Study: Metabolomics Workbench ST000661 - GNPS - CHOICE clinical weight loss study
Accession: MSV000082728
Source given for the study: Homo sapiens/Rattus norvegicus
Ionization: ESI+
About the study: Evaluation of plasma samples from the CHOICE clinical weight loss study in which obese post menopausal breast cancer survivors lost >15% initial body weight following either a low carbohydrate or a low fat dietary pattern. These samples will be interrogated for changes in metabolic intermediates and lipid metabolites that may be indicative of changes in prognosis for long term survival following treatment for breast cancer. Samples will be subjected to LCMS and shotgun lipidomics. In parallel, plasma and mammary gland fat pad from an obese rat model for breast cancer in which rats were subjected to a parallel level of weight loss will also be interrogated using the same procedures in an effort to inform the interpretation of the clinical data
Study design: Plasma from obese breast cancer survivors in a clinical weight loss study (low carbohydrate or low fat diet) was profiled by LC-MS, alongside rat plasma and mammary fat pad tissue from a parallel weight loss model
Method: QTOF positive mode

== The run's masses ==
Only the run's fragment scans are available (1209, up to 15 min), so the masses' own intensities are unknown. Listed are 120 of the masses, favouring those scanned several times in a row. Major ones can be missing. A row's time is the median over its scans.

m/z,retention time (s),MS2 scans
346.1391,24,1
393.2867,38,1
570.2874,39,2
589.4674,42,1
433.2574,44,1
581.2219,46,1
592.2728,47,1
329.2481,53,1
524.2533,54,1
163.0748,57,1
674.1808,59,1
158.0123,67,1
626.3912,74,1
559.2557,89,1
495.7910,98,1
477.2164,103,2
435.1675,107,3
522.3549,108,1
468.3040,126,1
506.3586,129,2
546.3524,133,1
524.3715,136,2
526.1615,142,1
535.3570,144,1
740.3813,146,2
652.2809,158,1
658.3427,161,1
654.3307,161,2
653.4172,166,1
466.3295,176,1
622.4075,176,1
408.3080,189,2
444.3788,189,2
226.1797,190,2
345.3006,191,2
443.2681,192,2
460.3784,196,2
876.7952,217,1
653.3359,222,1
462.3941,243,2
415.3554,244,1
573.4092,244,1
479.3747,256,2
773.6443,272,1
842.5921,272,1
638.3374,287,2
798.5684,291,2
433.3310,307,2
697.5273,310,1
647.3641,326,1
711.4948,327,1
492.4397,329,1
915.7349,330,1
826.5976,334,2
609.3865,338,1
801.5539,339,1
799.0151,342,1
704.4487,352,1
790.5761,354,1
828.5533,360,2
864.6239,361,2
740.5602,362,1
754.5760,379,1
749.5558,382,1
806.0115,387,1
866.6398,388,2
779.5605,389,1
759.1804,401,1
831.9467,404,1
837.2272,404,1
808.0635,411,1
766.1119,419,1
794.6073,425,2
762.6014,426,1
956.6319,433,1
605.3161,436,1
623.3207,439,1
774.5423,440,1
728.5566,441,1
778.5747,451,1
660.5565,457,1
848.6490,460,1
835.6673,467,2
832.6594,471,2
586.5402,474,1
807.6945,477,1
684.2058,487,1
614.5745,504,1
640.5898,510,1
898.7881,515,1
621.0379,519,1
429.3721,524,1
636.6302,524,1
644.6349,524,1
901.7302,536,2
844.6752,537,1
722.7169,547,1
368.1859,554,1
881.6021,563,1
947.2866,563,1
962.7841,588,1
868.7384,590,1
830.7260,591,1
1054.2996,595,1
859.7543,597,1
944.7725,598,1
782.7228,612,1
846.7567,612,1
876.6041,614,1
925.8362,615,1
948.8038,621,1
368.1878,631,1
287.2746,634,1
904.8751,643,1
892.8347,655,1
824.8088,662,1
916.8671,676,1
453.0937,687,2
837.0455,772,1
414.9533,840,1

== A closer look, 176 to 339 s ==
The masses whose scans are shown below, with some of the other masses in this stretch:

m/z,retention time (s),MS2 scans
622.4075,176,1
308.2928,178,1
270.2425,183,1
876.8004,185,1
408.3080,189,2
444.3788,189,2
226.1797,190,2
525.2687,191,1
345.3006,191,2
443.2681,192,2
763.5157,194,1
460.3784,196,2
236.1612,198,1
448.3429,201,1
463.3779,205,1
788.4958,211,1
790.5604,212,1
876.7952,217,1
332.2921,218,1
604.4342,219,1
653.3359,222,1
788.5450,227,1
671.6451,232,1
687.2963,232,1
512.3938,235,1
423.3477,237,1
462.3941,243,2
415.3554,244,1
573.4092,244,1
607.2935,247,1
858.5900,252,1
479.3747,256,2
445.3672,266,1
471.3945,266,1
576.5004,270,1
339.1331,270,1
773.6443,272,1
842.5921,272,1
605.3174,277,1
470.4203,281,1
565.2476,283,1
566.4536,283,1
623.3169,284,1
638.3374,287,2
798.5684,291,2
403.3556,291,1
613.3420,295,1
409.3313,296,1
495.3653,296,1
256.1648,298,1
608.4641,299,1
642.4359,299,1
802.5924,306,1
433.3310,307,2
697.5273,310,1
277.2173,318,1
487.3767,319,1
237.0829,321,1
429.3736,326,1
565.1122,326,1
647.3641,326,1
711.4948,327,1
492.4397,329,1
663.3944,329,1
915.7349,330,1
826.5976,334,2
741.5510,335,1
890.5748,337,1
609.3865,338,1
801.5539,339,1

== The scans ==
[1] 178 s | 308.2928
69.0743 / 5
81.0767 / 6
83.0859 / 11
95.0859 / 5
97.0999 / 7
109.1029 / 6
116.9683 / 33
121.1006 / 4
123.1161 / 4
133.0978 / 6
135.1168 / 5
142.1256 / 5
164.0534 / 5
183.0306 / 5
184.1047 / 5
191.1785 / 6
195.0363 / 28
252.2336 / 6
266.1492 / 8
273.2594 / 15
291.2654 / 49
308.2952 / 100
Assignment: Precursor loses NH3 to 291.2654. Small ions: 135.1168 C10H15+, 121.1006 C9H13+, 95.0859 C7H11+, 83.0859 C6H11+.

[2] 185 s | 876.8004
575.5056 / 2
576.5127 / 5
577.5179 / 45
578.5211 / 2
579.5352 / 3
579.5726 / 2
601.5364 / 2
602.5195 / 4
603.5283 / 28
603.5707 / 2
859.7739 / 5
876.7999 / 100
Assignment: Ion C55H106NO6+, likely [M+NH4]+ of C55H102O6; structure open. (p = 0.99). Class: Glycerolipids.
Annotated peaks:
- m/z 575.5056 C37H67O4+
- m/z 576.5127 C37H68O4+•
- m/z 577.5179 C37H69O4+
- m/z 579.5352 C37H71O4+
- m/z 579.5726 C38H75O3+
- m/z 603.5707 C40H75O3+
- m/z 859.7739 C55H103O6+ (loss of NH3)
- m/z 876.7999 C55H106NO6+ precursor

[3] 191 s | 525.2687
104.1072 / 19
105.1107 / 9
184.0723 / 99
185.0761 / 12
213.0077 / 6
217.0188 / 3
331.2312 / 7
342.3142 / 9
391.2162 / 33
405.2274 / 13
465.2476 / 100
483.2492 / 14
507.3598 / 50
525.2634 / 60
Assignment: Precursor loses C2H4O2 to 465.2476. Small ions: 104.1072 C5H14NO+. Possible markers: 104.1072 (choline).

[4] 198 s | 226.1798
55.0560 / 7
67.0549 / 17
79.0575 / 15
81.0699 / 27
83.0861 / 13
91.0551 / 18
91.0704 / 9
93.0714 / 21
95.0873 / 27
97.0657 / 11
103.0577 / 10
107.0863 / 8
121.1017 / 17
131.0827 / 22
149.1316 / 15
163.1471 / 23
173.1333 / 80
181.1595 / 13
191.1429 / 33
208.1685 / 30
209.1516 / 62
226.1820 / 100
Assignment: The ion is C13H24NO2+. (p = 1.00).
Annotated peaks:
- m/z 67.0549 C5H7+ (loss of C8H17NO2)
- m/z 81.0699 C6H9+ (loss of C7H15NO2)
- m/z 83.0861 C6H11+ (loss of C7H13NO2)
- m/z 91.0551 C7H7+
- m/z 97.0657 C6H9O+ (loss of C7H15NO)
- m/z 107.0863 C8H11+ (loss of C5H13NO2)
- m/z 121.1017 C9H13+ (loss of C4H11NO2)
- m/z 173.1333 C13H17+ (loss of 2 H2O + NH3)
- m/z 181.1595 C12H21O+ (loss of CH3NO)
- m/z 191.1429 C13H19O+ (loss of H2O + NH3)
- m/z 208.1685 C13H22NO+ (loss of H2O)
- m/z 226.1820 C13H24NO2+ precursor

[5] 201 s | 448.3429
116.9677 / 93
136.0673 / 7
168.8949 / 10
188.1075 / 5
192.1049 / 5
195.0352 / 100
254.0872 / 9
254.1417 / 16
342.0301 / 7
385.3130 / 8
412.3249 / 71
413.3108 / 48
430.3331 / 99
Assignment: Tentative composition C27H46NO4+.

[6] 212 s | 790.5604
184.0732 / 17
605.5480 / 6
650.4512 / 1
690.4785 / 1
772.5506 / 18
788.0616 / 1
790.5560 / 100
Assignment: phosphatidylserine; PS 36:1; C42H80NO10P; [M+H]+. Sum composition; the individual chains are not resolved.
Annotated peaks:
- m/z 605.5480 C39H73O4+ (loss of C3H8NO6P)
- m/z 772.5506 C42H79NO9P+ (loss of H2O)
- m/z 790.5560 C42H81NO10P+ precursor

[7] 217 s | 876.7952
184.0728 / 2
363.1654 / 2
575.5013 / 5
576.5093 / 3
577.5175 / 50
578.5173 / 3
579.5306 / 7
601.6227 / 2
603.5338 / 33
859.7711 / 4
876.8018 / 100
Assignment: Ion C55H106NO6+, likely [M+NH4]+ of C55H102O6; structure open. (p = 0.99). Class: Glycerolipids.
Annotated peaks:
- m/z 575.5013 C37H67O4+
- m/z 577.5175 C37H69O4+
- m/z 578.5173 C36H68NO4+
- m/z 603.5338 C39H71O4+
- m/z 859.7711 C55H103O6+ (loss of NH3)
- m/z 876.8018 C55H106NO6+ precursor

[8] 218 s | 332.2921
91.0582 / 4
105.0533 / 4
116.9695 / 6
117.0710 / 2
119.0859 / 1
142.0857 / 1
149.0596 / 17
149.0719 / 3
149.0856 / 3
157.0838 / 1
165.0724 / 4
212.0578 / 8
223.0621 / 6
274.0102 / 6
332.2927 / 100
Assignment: The ion is C20H39NNaO+. This ion alone may not settle the call.

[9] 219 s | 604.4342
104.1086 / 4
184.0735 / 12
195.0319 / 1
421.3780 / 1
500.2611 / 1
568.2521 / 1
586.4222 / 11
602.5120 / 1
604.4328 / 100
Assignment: Likely the lipid LPC 24:2 (C32H62NO7P, [M+H]+). (p = 0.81).
Annotated peaks:
- m/z 184.0735 C5H15NO4P+
- m/z 586.4222 C32H61NO6P+ (loss of H2O)
- m/z 604.4328 C32H63NO7P+ precursor

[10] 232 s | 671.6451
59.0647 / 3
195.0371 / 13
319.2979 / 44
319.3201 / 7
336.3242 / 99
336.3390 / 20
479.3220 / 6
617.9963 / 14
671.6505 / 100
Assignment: Tentative composition C44H83N2O2+. This ion alone may not settle the call.

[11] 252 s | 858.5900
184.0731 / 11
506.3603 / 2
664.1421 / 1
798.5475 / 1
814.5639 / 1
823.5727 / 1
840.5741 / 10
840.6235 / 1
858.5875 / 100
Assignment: Ion C46H85NO11P+, likely [M+H]+ of C46H84NO11P; structure open. (p = 0.92).
Annotated peaks:
- m/z 184.0731 C5H15NO4P+
- m/z 506.3603 C26H53NO6P+
- m/z 814.5639 C44H81NO10P+ (loss of C2H4O)
- m/z 840.5741 C46H83NO10P+ (loss of H2O)
- m/z 858.5875 C46H85NO11P+ precursor

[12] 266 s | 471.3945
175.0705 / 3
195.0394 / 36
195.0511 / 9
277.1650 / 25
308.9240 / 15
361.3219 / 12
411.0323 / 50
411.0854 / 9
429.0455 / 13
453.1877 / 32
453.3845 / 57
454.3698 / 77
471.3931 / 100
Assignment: Tentative composition C30H51N2O2+.

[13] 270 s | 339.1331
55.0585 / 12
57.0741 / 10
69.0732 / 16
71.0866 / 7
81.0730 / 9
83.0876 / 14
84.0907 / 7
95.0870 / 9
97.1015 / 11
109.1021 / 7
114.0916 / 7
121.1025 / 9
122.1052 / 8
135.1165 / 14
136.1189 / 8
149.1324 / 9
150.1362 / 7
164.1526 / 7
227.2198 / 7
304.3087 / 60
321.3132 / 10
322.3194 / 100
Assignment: Small ions: 149.1324 C11H17+, 135.1165 C10H15+, 109.1021 C8H13+, 97.1015 C7H13+, 71.0866 C5H11+.

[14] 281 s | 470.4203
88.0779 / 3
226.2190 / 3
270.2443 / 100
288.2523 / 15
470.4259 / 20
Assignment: Ion C28H56NO4+, likely [M+H]+ of C28H55NO4; structure open. (p = 1.00). Class: Fatty Acyls.
Ranked candidates for C28H55NO4 [M+H]+:
- 43% 2-[dodecanoyl(2-hydroxyethyl)amino]ethyl dodecanoate, CCCCCCCCCCCC(=O)OCCN(CCO)C(=O)CCCCCCCCCCC
- 8% 2-(2-dodecanoyloxyethylamino)ethyl dodecanoate, CCCCCCCCCCCC(=O)OCCNCCOC(=O)CCCCCCCCCCC
- 49% not listed
Annotated peaks:
- m/z 270.2443 C16H32NO2+
- m/z 288.2523 C16H34NO3+ (loss of C12H22O)
- m/z 470.4259 C28H56NO4+ precursor

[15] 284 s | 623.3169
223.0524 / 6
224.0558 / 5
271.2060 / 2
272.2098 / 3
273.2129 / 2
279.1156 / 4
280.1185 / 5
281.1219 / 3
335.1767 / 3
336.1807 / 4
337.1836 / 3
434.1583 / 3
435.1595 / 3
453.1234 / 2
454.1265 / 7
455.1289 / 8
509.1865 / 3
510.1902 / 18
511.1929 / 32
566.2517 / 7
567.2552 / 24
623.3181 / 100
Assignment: Tentative composition C33H51O7P2+. What was isolated is the M+2 isotope of that ion.

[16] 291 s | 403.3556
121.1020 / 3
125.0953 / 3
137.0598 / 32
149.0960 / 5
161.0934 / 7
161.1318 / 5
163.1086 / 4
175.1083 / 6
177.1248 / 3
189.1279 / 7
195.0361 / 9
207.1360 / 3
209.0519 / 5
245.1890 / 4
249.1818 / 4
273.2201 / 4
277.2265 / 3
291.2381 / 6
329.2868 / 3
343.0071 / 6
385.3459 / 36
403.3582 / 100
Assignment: The ion is C27H47O2+. (p = 0.99).
Ranked candidates for C27H46O2 [M+H]+:
- 27% delta-Tocopherol, Cc1cc(O)cc2c1OC(C)(CCCC(C)CCCC(C)CCCC(C)C)CC2
- 9% 5Alpha-Cholestan-3Beta-Ol-6-One, CC(C)CCCC(C)C1CCC2C3CC(=O)C4CC(O)CCC4(C)C3CCC12C
- 4% 4-icosylbenzoic acid, CCCCCCCCCCCCCCCCCCCCc1ccc(C(=O)O)cc1
- 3% CC1=CC(=O)C=C(CCC(C)CCCC(C)CCCC(C)CCCC(C)C)C1=O (in silico)
- 57% not listed
Annotated peaks:
- m/z 121.1020 C9H13+
- m/z 125.0953 C8H13O+
- m/z 137.0598 C8H9O2+
- m/z 149.0960 C10H13O+
- m/z 161.1318 C12H17+
- m/z 189.1279 C13H17O+
- m/z 245.1890 C17H25O+ (loss of C10H22O)
- m/z 273.2201 C19H29O+ (loss of C8H18O)
- m/z 385.3459 C27H45O+ (loss of H2O)
- m/z 403.3582 C27H47O2+ precursor

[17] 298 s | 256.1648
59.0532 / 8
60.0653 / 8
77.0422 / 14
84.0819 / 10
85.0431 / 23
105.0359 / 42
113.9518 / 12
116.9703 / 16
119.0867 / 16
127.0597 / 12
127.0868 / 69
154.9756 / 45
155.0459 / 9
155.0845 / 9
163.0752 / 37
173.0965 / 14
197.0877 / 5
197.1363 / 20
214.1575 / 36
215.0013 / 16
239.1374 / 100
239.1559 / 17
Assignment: Precursor loses NH3 to 239.1374. Small ions: 119.0867 C9H11+.

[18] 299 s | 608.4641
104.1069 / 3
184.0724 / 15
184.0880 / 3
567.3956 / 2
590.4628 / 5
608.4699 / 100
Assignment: LPC 24:0, C32H66NO7P, [M+H]+; lysophosphatidylcholine by its class-specific fragments.
Annotated peaks:
- m/z 104.1069 C5H14NO+
- m/z 184.0724 C5H15NO4P+
- m/z 608.4699 C32H67NO7P+ precursor

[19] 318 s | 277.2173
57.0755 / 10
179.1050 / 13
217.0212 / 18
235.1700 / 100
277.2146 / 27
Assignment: Precursor loses C3H6 to 235.1700. Ranked ion formulas (unconfirmed): C18H29O2+, score 0.22.

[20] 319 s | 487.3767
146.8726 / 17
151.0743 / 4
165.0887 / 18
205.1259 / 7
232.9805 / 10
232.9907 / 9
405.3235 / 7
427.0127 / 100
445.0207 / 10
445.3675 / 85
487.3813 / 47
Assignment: The ion is C31H51O4+. This scan alone may not settle the call.

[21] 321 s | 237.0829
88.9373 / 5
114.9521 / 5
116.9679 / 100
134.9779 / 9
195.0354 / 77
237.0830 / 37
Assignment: Likely inorganic or metal-containing ion. (p = 0.93)

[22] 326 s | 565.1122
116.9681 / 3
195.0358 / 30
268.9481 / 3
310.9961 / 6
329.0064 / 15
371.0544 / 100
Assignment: Ranked ion formulas (unconfirmed): C24H25N2O12S+, score 0.17.

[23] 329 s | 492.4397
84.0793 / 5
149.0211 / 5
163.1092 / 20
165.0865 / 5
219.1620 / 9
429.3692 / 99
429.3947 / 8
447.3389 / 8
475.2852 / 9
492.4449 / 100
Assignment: Tentative composition C31H58NO3+. This scan alone may not settle the call.

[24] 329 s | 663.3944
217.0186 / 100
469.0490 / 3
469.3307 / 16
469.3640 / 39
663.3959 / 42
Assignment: Ranked ion formulas (unconfirmed): C37H61O6P2+, score 0.35.

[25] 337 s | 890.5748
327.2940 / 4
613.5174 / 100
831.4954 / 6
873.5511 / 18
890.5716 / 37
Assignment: PI 37:4, C46H81O13P, [M+NH4]+; phosphatidylinositol by its class-specific fragments.
Annotated peaks:
- m/z 613.5174 C40H69O4+
- m/z 873.5511 C46H82O13P+ (loss of NH3)
- m/z 890.5716 C46H85NO13P+ precursor

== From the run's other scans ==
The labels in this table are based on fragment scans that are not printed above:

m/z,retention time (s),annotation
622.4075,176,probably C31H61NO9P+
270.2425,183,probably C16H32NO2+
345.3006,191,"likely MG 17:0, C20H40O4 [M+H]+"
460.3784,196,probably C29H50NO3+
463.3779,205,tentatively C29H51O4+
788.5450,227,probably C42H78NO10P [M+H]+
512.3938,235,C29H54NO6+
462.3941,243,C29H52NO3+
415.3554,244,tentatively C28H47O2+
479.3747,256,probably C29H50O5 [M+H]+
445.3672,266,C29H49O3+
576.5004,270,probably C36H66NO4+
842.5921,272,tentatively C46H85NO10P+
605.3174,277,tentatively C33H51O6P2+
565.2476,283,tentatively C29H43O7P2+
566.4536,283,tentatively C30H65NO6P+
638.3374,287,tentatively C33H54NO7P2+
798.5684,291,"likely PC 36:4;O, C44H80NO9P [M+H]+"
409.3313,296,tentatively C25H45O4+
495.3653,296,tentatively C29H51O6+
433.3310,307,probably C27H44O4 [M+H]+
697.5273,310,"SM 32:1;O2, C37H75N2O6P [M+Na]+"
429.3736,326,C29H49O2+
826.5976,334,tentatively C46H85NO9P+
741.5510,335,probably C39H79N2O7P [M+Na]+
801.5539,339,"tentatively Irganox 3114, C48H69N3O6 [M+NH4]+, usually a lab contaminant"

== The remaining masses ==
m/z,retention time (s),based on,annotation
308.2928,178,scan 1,unassigned
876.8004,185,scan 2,probably C55H102O6 [M+NH4]+
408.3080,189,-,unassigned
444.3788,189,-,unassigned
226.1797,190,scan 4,C13H24NO2+
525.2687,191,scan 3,unassigned
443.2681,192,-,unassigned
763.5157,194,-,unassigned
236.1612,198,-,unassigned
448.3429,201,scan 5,tentatively C27H46NO4+
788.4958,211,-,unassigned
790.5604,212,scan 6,"PS 36:1, C42H80NO10P [M+H]+"
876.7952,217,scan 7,probably C55H102O6 [M+NH4]+
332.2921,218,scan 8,probably C20H39NNaO+
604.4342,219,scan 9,"likely LPC 24:2, C32H62NO7P [M+H]+"
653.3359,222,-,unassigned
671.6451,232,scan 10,tentatively C44H83N2O2+
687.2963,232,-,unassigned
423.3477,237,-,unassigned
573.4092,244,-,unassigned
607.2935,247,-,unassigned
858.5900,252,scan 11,probably C46H84NO11P [M+H]+
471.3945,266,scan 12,tentatively C30H51N2O2+
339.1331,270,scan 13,unassigned
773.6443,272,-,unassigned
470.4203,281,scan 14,probably C28H55NO4 [M+H]+
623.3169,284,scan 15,perhaps an isotope peak of C33H51O7P2+
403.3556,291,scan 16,C27H47O2+
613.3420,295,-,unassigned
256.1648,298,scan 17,unassigned
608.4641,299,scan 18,"LPC 24:0, C32H66NO7P [M+H]+"
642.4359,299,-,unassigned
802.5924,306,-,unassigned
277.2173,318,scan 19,unassigned
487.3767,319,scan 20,probably C31H51O4+
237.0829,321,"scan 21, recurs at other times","probably an inorganic or metal-containing ion (perhaps background, or a peak's tail)"
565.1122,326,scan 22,unassigned
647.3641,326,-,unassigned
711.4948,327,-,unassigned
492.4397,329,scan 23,tentatively C31H58NO3+
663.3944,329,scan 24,unassigned
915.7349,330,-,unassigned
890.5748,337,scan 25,"PI 37:4, C46H81O13P [M+NH4]+"
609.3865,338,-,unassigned